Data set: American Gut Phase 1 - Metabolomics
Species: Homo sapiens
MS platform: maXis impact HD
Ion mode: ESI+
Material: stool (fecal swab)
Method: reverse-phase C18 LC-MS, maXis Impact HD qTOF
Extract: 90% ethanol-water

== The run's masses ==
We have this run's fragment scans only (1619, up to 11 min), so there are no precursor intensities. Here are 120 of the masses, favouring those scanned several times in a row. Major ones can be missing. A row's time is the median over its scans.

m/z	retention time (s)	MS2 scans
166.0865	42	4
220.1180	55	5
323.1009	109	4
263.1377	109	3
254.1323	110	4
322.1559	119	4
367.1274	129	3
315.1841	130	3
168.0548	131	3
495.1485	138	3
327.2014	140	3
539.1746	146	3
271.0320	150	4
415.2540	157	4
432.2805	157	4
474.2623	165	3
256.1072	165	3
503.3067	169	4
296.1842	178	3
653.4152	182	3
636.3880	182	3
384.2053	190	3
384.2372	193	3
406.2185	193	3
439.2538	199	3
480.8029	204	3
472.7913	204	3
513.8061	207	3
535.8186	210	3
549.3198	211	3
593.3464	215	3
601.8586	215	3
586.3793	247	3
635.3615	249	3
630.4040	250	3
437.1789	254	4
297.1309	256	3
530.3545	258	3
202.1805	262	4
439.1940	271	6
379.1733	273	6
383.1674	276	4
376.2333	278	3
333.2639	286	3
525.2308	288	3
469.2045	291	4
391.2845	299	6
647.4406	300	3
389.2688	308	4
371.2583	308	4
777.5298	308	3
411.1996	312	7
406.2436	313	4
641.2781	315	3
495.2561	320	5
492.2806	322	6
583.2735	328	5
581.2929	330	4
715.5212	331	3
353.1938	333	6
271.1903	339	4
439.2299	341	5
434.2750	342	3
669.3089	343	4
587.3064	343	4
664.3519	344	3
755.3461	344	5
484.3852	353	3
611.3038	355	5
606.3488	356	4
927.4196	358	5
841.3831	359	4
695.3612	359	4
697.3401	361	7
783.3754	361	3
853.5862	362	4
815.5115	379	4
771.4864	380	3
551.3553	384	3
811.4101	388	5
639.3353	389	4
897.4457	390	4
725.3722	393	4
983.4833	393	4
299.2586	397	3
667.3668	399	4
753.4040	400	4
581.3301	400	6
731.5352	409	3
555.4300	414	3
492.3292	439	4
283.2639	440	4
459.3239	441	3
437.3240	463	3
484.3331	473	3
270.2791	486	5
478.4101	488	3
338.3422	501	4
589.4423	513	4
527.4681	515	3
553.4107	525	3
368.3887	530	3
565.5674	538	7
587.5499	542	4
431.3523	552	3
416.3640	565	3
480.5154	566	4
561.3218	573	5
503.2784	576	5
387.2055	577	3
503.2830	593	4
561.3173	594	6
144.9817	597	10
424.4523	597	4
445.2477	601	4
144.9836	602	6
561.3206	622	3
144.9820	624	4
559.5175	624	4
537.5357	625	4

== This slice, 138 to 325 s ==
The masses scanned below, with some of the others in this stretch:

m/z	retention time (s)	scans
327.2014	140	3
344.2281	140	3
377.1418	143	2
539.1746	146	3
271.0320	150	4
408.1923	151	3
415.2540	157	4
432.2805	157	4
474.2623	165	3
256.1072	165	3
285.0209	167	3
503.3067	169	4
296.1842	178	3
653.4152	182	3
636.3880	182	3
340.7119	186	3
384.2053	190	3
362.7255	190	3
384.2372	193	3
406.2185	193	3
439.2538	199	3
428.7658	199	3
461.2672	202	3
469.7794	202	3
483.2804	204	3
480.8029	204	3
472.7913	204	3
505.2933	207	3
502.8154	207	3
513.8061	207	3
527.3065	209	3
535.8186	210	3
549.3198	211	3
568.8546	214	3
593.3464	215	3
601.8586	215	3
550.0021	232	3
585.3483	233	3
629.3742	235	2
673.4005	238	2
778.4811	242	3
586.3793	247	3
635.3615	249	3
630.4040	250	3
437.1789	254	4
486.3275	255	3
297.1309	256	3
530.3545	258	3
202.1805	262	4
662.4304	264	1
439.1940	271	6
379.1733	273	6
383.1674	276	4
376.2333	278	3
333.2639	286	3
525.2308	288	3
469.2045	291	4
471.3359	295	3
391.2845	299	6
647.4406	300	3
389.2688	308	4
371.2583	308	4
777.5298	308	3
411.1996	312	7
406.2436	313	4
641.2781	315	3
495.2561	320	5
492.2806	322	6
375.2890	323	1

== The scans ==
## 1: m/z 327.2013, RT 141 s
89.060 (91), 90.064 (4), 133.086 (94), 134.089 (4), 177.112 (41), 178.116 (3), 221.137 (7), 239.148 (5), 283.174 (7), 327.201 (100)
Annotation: Fragment formulas: 283.174 C12H27O7+, 239.148 C10H23O6+, 221.137 C10H21O5+, 89.060 C4H9O2+. Composition C14H31O8+; not identified further. Likely class: Organooxygen compounds.

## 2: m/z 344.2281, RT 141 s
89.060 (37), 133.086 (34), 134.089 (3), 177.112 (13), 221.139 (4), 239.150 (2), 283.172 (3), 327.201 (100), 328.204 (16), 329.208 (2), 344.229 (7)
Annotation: Assigned ions: 327.201 C14H31O8+, 89.060 C4H9O2+. [M+NH4]+ of C14H30O8: heptaethylene glycol, OCCOCCOCCOCCOCCOCCOCCO. Likely class: Organooxygen compounds.
Ranked candidates for C14H30O8 [M+NH4]+:
  heptaethylene glycol, OCCOCCOCCOCCOCCOCCOCCO (97%)
  none of these (3%)

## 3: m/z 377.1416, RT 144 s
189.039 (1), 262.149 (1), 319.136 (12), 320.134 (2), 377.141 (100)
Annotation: Composition C14H26NaO10+; not identified further.

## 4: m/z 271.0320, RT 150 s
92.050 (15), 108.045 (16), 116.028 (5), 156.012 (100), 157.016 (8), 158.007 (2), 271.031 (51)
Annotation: Assigned product ions: 156.012 C6H6NO2S+, 116.028 C3H6N3S+, 108.045 C6H6NO+, 92.050 C6H6N+. [M+H]+ of sulfamethizole (C9H10N4O2S2); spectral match. Cc1nnc(NS(=O)(=O)c2ccc(N)cc2)s1. Class: Benzenoids / Benzene and substituted derivatives.

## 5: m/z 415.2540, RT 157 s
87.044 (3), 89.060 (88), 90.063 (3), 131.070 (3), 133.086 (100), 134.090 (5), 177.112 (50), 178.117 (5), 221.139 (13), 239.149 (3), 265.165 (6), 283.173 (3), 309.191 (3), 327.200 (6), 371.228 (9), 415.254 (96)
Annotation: Assigned ions: 371.228 C16H35O9+, 221.139 C10H21O5+, 89.060 C4H9O2+. [M+H]+, C18H38O10, OCCOCCOCCOCCOCCOCCOCCOCCOCCO, Nonaethylene glycol [level 2]. Class: Organic oxygen compounds / Organooxygen compounds.

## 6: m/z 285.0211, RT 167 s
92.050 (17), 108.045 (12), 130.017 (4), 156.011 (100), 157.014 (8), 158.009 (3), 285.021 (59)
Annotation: Fragment formulas: 156.011 C6H6NO2S+, 130.017 C4H5ClN3+, 108.045 C6H6NO+. [M+H]+ of C10H9ClN4O2S: Sulfachloropyridazine, Nc1ccc(S(=O)(=O)Nc2ccc(Cl)nn2)cc1. Likely class: Benzene and substituted derivatives.
Ranked candidates for C10H9ClN4O2S [M+H]+:
  Sulfachloropyridazine, Nc1ccc(S(=O)(=O)Nc2ccc(Cl)nn2)cc1 (91%)
  Sulfaclozine, Nc1ccc(S(=O)(=O)Nc2cncc(Cl)n2)cc1 (4%)
  none of these (5%)

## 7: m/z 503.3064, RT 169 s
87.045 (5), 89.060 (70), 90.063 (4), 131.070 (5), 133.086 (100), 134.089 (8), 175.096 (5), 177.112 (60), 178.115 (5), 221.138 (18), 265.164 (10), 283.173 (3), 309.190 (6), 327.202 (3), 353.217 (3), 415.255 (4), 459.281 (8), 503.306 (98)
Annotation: Assigned ions: 221.138 C10H21O5+, 89.060 C4H9O2+. [M+H]+ of undecaethylene glycol (C22H46O12); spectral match. OCCOCCOCCOCCOCCOCCOCCOCCOCCOCCOCCO. Class: Organooxygen compounds.

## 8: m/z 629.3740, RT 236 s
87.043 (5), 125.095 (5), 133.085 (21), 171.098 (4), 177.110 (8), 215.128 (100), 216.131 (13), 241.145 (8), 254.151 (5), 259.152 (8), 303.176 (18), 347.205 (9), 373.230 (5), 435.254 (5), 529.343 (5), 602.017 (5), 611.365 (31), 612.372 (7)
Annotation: Assigned product ions: 611.365 C29H55O13+, 347.205 C17H31O7+, 215.128 C11H19O4+. Ion C29H57O14+, likely [M+H]+ of C29H56O14; structure open.
Ranked candidates for C29H56O14 [M+H]+:
  O=C(O)CCCCCCCC(=O)OCCOCCOCCOCCOCCOCCOCCOCCOCCOCCO (in silico) (20%)
  none of these (80%)

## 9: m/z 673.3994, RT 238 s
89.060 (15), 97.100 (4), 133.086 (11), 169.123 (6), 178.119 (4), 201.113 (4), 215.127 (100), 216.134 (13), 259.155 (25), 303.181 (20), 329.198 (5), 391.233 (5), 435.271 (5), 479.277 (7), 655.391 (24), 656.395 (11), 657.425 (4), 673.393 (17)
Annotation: Peaks explained: 655.391 C31H59O14+, 259.155 C13H23O5+, 215.127 C11H19O4+. Ion C31H61O15+, likely [M+H]+ of C31H60O15; structure open.
Ranked candidates for C31H60O15 [M+H]+:
  O=C(O)CCCCCCCC(=O)OCCOCCOCCOCCOCCOCCOCCOCCOCCOCCOCCO (in silico) (22%)
  none of these (78%)

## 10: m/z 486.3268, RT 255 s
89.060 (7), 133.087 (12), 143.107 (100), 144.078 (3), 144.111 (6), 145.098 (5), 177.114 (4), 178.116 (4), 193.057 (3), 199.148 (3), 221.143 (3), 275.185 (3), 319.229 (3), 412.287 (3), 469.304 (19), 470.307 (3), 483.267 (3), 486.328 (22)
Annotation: Assigned ions: 143.107 C8H15O2+, 89.060 C4H9O2+. Ion C22H48NO10+, likely [M+NH4]+ of C22H44O10; structure open.
Ranked candidates for C22H44O10 [M+NH4]+:
  CCCCCC(=O)OCCOCCOCCOCCOCCOCCOCCOCCO (45%)
  none of these (55%)

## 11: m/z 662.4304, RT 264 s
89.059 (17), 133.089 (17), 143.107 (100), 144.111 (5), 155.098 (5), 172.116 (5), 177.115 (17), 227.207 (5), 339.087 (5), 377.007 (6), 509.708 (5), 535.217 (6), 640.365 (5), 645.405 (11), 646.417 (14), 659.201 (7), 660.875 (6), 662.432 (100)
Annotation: Assigned product ions: 645.405 C30H61O14+, 143.107 C8H15O2+, 89.059 C4H9O2+. Composition C30H64NO14+; not identified further.

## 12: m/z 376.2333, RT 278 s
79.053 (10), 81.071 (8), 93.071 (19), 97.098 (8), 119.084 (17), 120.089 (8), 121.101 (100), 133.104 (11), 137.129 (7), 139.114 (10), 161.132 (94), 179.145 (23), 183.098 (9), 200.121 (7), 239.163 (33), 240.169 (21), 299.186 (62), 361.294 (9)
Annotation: Fragment formulas: 299.186 C16H27O5+, 239.163 C14H23O3+, 161.132 C12H17+, 121.101 C9H13+, 119.084 C9H11+, 79.053 C6H7+. Ion C18H34NO7+, likely [M+NH4]+ of C18H30O7; structure open.

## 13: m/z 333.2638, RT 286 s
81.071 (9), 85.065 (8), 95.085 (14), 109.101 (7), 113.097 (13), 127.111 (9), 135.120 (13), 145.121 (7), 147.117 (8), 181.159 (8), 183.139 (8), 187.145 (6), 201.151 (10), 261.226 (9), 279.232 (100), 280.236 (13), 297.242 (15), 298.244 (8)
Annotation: Assigned product ions: 297.242 C18H33O3+, 279.232 C18H31O2+, 127.111 C8H15O+, 95.085 C7H11+, 85.065 C5H9O+, 81.071 C6H9+. Ion C18H37O5+, likely [M+H]+ of C18H36O5; structure open. Likely class: Fatty Acyls.
Ranked candidates for C18H36O5 [M+H]+:
  10,11,12-trihydroxyoctadecanoic acid, CCCCCCC(O)C(O)C(O)CCCCCCCCC(=O)O (9%)
  9,11,12-trihydroxyoctadecanoic acid, CCCCCCC(O)C(O)CC(O)CCCCCCCC(=O)O (4%)
  9,10,12-trihydroxyoctadecanoic acid, CCCCCCC(O)CC(O)C(O)CCCCCCCC(=O)O (4%)
  Isophloionolic acid, O=C(O)CCCCCCCC(O)C(O)CCCCCCCCO (3%)
  none of these (80%)

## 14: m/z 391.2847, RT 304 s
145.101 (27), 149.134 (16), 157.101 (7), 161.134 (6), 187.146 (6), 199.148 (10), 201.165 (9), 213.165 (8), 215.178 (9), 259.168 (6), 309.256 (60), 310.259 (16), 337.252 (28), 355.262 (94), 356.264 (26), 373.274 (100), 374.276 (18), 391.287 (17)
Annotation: Fragment formulas: 373.274 C24H37O3+, 355.262 C24H35O2+, 337.252 C24H33O+, 309.256 C23H33+. [M+H]+ of C24H38O4. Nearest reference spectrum 12-Ketolithocholic acid, CC(CCC(=O)O)C1CCC2C3CCC4CC(O)CCC4(C)C3CC(=O)C12C; the fit is partial, so an isomer is as likely. Compound class: Lipids and lipid-like molecules / Steroids and steroid derivatives.

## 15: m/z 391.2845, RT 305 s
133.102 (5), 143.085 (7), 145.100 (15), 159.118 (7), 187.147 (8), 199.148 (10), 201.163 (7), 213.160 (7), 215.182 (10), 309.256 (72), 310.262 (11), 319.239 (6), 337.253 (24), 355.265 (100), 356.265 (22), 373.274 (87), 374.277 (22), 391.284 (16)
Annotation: Losses: H2O (water) to 373.274, H4O2 (two waters) to 355.265. Formula C24H38O4, ion [M+H]+. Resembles 12-Ketolithocholic acid (CC(CCC(=O)O)C1CCC2C3CCC4CC(O)CCC4(C)C3CC(=O)C12C) but not peak for peak; possibly an isomer. Belongs to Lipids and lipid-like molecules / Steroids and steroid derivatives.

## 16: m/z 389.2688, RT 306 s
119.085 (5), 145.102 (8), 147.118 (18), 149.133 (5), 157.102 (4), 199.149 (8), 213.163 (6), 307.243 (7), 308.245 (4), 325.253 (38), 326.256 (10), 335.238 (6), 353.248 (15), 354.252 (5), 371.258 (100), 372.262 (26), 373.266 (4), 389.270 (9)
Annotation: Fragment formulas: 371.258 C24H35O3+, 325.253 C23H33O+, 147.118 C11H15+. Composition C24H37O4+; not identified further. Likely class: Steroids and steroid derivatives.

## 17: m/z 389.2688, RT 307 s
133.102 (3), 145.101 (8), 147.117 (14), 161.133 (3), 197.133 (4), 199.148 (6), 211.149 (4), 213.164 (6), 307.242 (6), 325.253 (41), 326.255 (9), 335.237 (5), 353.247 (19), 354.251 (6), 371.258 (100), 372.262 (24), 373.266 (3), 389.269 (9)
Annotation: Peaks explained: 371.258 C24H35O3+, 353.247 C24H33O2+, 325.253 C23H33O+, 147.117 C11H15+. Composition C24H37O4+; not identified further. Likely class: Steroids and steroid derivatives.

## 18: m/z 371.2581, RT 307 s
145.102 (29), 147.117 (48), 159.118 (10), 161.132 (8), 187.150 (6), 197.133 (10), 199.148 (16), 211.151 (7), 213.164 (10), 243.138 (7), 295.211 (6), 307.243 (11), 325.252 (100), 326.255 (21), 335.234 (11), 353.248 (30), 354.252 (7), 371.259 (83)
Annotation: Assigned ions: 353.248 C24H33O2+, 325.252 C23H33O+, 147.117 C11H15+. Composition C24H35O3+; not identified further. Likely class: Steroids and steroid derivatives.

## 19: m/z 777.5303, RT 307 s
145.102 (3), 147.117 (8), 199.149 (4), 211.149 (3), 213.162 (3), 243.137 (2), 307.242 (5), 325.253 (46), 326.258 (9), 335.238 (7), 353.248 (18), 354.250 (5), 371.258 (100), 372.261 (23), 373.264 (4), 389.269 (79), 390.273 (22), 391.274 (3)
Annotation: Fragment formulas: 389.269 C24H37O4+, 371.258 C24H35O3+, 325.253 C23H33O+. Composition C48H73O8+; not identified further. Likely class: Steroids and steroid derivatives.

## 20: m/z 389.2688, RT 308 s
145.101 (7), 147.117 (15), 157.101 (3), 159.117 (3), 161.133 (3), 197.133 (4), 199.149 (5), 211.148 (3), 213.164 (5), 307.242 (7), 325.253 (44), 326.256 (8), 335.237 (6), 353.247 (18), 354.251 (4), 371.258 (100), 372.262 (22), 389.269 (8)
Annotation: Fragment formulas: 371.258 C24H35O3+, 353.247 C24H33O2+, 325.253 C23H33O+. Composition C24H37O4+; not identified further. Likely class: Steroids and steroid derivatives.

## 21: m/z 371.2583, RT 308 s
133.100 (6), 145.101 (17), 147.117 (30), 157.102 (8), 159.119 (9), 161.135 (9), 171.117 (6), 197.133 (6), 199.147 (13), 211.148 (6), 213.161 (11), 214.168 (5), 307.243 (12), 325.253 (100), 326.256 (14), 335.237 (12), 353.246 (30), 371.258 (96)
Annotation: Assigned product ions: 353.246 C24H33O2+, 325.253 C23H33O+, 307.243 C23H31+, 199.147 C15H19+, 147.117 C11H15+, 145.101 C11H13+. Composition C24H35O3+; not identified further. Likely class: Steroids and steroid derivatives.

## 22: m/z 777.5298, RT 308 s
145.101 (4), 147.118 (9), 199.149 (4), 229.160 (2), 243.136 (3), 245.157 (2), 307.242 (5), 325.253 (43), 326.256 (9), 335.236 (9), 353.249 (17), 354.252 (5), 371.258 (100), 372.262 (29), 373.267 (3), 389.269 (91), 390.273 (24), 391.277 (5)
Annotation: Peaks explained: 389.269 C24H37O4+, 371.258 C24H35O3+. Composition C48H73O8+; not identified further. Likely class: Steroids and steroid derivatives.

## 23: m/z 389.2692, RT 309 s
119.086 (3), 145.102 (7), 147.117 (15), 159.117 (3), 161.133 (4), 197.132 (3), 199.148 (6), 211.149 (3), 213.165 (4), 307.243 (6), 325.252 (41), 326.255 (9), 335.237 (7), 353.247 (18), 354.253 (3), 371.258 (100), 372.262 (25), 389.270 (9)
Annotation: Fragments: 371.258 C24H35O3+, 353.247 C24H33O2+, 325.252 C23H33O+, 147.117 C11H15+. Composition C24H37O4+; not identified further. Likely class: Steroids and steroid derivatives.

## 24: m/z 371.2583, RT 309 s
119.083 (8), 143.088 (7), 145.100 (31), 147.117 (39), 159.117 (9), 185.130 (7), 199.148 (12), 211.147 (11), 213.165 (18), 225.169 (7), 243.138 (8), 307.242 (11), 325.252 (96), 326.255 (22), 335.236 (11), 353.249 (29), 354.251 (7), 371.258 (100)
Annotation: Assigned product ions: 335.236 C24H31O+, 325.252 C23H33O+, 211.147 C16H19+, 199.148 C15H19+, 147.117 C11H15+, 145.100 C11H13+. Composition C24H35O3+; not identified further. Likely class: Steroids and steroid derivatives.

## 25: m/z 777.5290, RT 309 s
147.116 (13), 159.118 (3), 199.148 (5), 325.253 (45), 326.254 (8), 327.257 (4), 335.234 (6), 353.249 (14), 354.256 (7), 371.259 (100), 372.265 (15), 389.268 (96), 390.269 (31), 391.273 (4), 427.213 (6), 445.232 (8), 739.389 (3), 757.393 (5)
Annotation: Fragment formulas: 389.268 C24H37O4+, 371.259 C24H35O3+, 353.249 C24H33O2+, 325.253 C23H33O+. Composition C48H73O8+; not identified further. Likely class: Steroids and steroid derivatives.

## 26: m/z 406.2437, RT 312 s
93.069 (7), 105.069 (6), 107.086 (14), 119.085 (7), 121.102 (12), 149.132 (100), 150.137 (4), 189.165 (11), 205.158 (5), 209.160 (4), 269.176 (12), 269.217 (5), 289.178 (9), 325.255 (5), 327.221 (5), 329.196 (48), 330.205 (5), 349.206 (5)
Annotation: Fragments: 329.196 C17H29O6+, 289.178 C18H25O3+, 269.176 C15H25O4+, 149.132 C11H17+, 119.085 C9H11+, 107.086 C8H11+. Ion C19H36NO8+, likely [M+NH4]+ of C19H32O8; structure open. Likely class: Carboxylic acids and derivatives.

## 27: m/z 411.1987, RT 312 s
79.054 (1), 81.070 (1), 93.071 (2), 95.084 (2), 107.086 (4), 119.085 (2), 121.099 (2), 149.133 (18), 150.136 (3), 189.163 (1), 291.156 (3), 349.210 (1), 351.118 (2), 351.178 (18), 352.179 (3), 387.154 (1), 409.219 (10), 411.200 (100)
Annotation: Appears at about the same time as scan 26, and together they fit one molecule, C19H32O8, as [M+NH4]+ there and [M+Na]+ here. So this ion is probably C19H32NaO8+.

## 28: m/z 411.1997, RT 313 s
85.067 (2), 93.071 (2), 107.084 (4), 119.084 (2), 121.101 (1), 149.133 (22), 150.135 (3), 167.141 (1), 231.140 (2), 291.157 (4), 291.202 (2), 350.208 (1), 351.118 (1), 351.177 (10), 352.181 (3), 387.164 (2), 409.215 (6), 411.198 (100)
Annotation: Comes out with scan 26, and the two masses fit one molecule, C19H32O8, as [M+NH4]+ there and [M+Na]+ here. So this ion is probably C19H32NaO8+.

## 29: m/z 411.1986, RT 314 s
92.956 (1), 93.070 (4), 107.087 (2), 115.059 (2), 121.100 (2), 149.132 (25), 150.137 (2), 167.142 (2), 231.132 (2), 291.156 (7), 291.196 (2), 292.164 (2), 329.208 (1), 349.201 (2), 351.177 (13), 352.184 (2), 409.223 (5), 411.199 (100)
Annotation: Elutes with scan 26, and together they fit one molecule, C19H32O8, as [M+NH4]+ there and [M+Na]+ here. The ion is then C19H32NaO8+.

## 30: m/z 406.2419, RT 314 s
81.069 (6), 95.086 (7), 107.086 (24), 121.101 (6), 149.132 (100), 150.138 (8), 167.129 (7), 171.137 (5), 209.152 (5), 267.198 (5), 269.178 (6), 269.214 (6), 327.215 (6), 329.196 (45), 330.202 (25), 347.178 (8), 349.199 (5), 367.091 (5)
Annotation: Peaks explained: 329.196 C17H29O6+, 149.132 C11H17+, 95.086 C7H11+, 81.069 C6H9+. Ion C19H36NO8+, likely [M+NH4]+ of C19H32O8; structure open. Likely class: Carboxylic acids and derivatives.

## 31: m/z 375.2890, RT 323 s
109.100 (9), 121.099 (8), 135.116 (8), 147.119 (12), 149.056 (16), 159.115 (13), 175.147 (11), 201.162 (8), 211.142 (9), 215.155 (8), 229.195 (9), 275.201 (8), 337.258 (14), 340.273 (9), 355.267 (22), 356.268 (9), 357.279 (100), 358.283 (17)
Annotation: Peaks explained: 357.279 C24H37O2+, 175.147 C13H19+. Composition C24H39O3+; not identified further. Likely class: Steroids and steroid derivatives.

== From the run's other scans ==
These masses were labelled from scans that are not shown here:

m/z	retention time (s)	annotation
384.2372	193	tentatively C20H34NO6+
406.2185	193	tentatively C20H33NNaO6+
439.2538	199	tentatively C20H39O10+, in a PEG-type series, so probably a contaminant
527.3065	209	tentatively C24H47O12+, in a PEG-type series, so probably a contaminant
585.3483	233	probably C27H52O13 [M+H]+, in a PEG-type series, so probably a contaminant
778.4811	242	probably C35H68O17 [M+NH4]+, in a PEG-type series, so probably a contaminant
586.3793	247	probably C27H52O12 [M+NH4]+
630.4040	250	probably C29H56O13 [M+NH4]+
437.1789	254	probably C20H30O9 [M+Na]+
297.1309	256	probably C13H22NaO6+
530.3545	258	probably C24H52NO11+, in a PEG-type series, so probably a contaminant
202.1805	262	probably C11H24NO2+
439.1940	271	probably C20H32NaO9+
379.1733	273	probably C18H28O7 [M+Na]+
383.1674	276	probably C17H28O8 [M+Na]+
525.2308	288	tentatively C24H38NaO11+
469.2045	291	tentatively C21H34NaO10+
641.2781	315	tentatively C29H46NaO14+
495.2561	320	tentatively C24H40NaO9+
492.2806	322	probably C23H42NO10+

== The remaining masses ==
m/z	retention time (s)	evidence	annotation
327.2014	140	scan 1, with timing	probably [M+H]+ of the molecule that gives 344.2281 (heptaethylene glycol), usually a lab contaminant
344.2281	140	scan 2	heptaethylene glycol, C14H30O8 [M+NH4]+, usually a lab contaminant
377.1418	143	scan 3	C14H26NaO10+
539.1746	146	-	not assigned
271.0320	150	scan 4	putatively sulfamethizole, C9H10N4O2S2 [M+H]+, often an added standard
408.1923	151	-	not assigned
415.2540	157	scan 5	putatively Nonaethylene glycol, C18H38O10 [M+H]+, usually a lab contaminant
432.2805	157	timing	probably [M+NH4]+ of the molecule that gives 415.2540 (putatively Nonaethylene glycol), usually a lab contaminant
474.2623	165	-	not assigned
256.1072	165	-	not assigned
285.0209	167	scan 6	Sulfachloropyridazine, C10H9ClN4O2S [M+H]+, often an added standard
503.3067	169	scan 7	putatively undecaethylene glycol, C22H46O12 [M+H]+, usually a lab contaminant
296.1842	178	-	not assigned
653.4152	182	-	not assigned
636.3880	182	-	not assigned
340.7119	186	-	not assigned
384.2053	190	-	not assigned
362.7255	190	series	likely an ethoxylated polymer, one of a series with steps of C2H4O
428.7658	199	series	likely an ethoxylated polymer, one of a series with steps of C2H4O
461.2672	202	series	likely an ethoxylated polymer, one of a series with steps of C2H4O
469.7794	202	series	likely an ethoxylated polymer, one of a series with steps of C2H4O
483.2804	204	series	likely an ethoxylated polymer, one of a series with steps of C2H4O
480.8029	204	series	likely an ethoxylated polymer, one of a series with steps of C2H4O
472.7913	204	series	likely an ethoxylated polymer, one of a series with steps of C2H4O
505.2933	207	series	likely an ethoxylated polymer, one of a series with steps of C2H4O
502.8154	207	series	likely an ethoxylated polymer, one of a series with steps of C2H4O
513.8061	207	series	likely an ethoxylated polymer, one of a series with steps of C2H4O
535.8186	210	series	likely an ethoxylated polymer, one of a series with steps of C2H4O
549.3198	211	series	likely an ethoxylated polymer, one of a series with steps of C2H4O
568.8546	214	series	likely an ethoxylated polymer, one of a series with steps of C2H4O
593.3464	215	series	likely an ethoxylated polymer, one of a series with steps of C2H4O
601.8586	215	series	likely an ethoxylated polymer, one of a series with steps of C2H4O
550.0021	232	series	likely an ethoxylated polymer, one of a series with steps of C2H4O
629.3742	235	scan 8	probably C29H56O14 [M+H]+, in a PEG-type series, so probably a contaminant
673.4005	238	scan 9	probably C31H60O15 [M+H]+, in a PEG-type series, so probably a contaminant
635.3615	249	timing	probably [M+Na]+ of the molecule that gives 630.4040 (C29H56O13)
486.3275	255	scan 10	probably C22H44O10 [M+NH4]+, in a PEG-type series, so probably a contaminant
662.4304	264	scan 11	C30H64NO14+
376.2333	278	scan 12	probably C18H30O7 [M+NH4]+
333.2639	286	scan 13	probably C18H36O5 [M+H]+
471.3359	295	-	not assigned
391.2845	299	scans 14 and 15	tentatively 12-Ketolithocholic acid or an isomer, C24H38O4 [M+H]+
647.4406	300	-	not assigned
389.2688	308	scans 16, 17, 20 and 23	C24H37O4+
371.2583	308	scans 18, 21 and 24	C24H35O3+
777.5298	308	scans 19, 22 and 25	C48H73O8+
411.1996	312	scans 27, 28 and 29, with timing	probably [M+Na]+ of the molecule that gives 406.2436 (C19H32O8)
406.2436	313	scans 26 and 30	probably C19H32O8 [M+NH4]+
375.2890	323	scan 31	C24H39O3+

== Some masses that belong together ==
- At 140 s, 2 masses probably come from one molecule, heptaethylene glycol (C14H30O8), usually a lab contaminant: 344.2281 [M+NH4]+ and 327.2014 [M+H]+.
- At 157 s, 2 masses probably come from one molecule, putatively Nonaethylene glycol (C18H38O10), usually a lab contaminant: 415.2540 [M+H]+ and 432.2805 [M+NH4]+.
- At 250 s, 2 masses probably come from one molecule, C29H56O13: 630.4040 [M+NH4]+ and 635.3615 [M+Na]+.
- At 313 s, 2 masses probably come from one molecule, C19H32O8: 406.2436 [M+NH4]+ and 411.1996 [M+Na]+.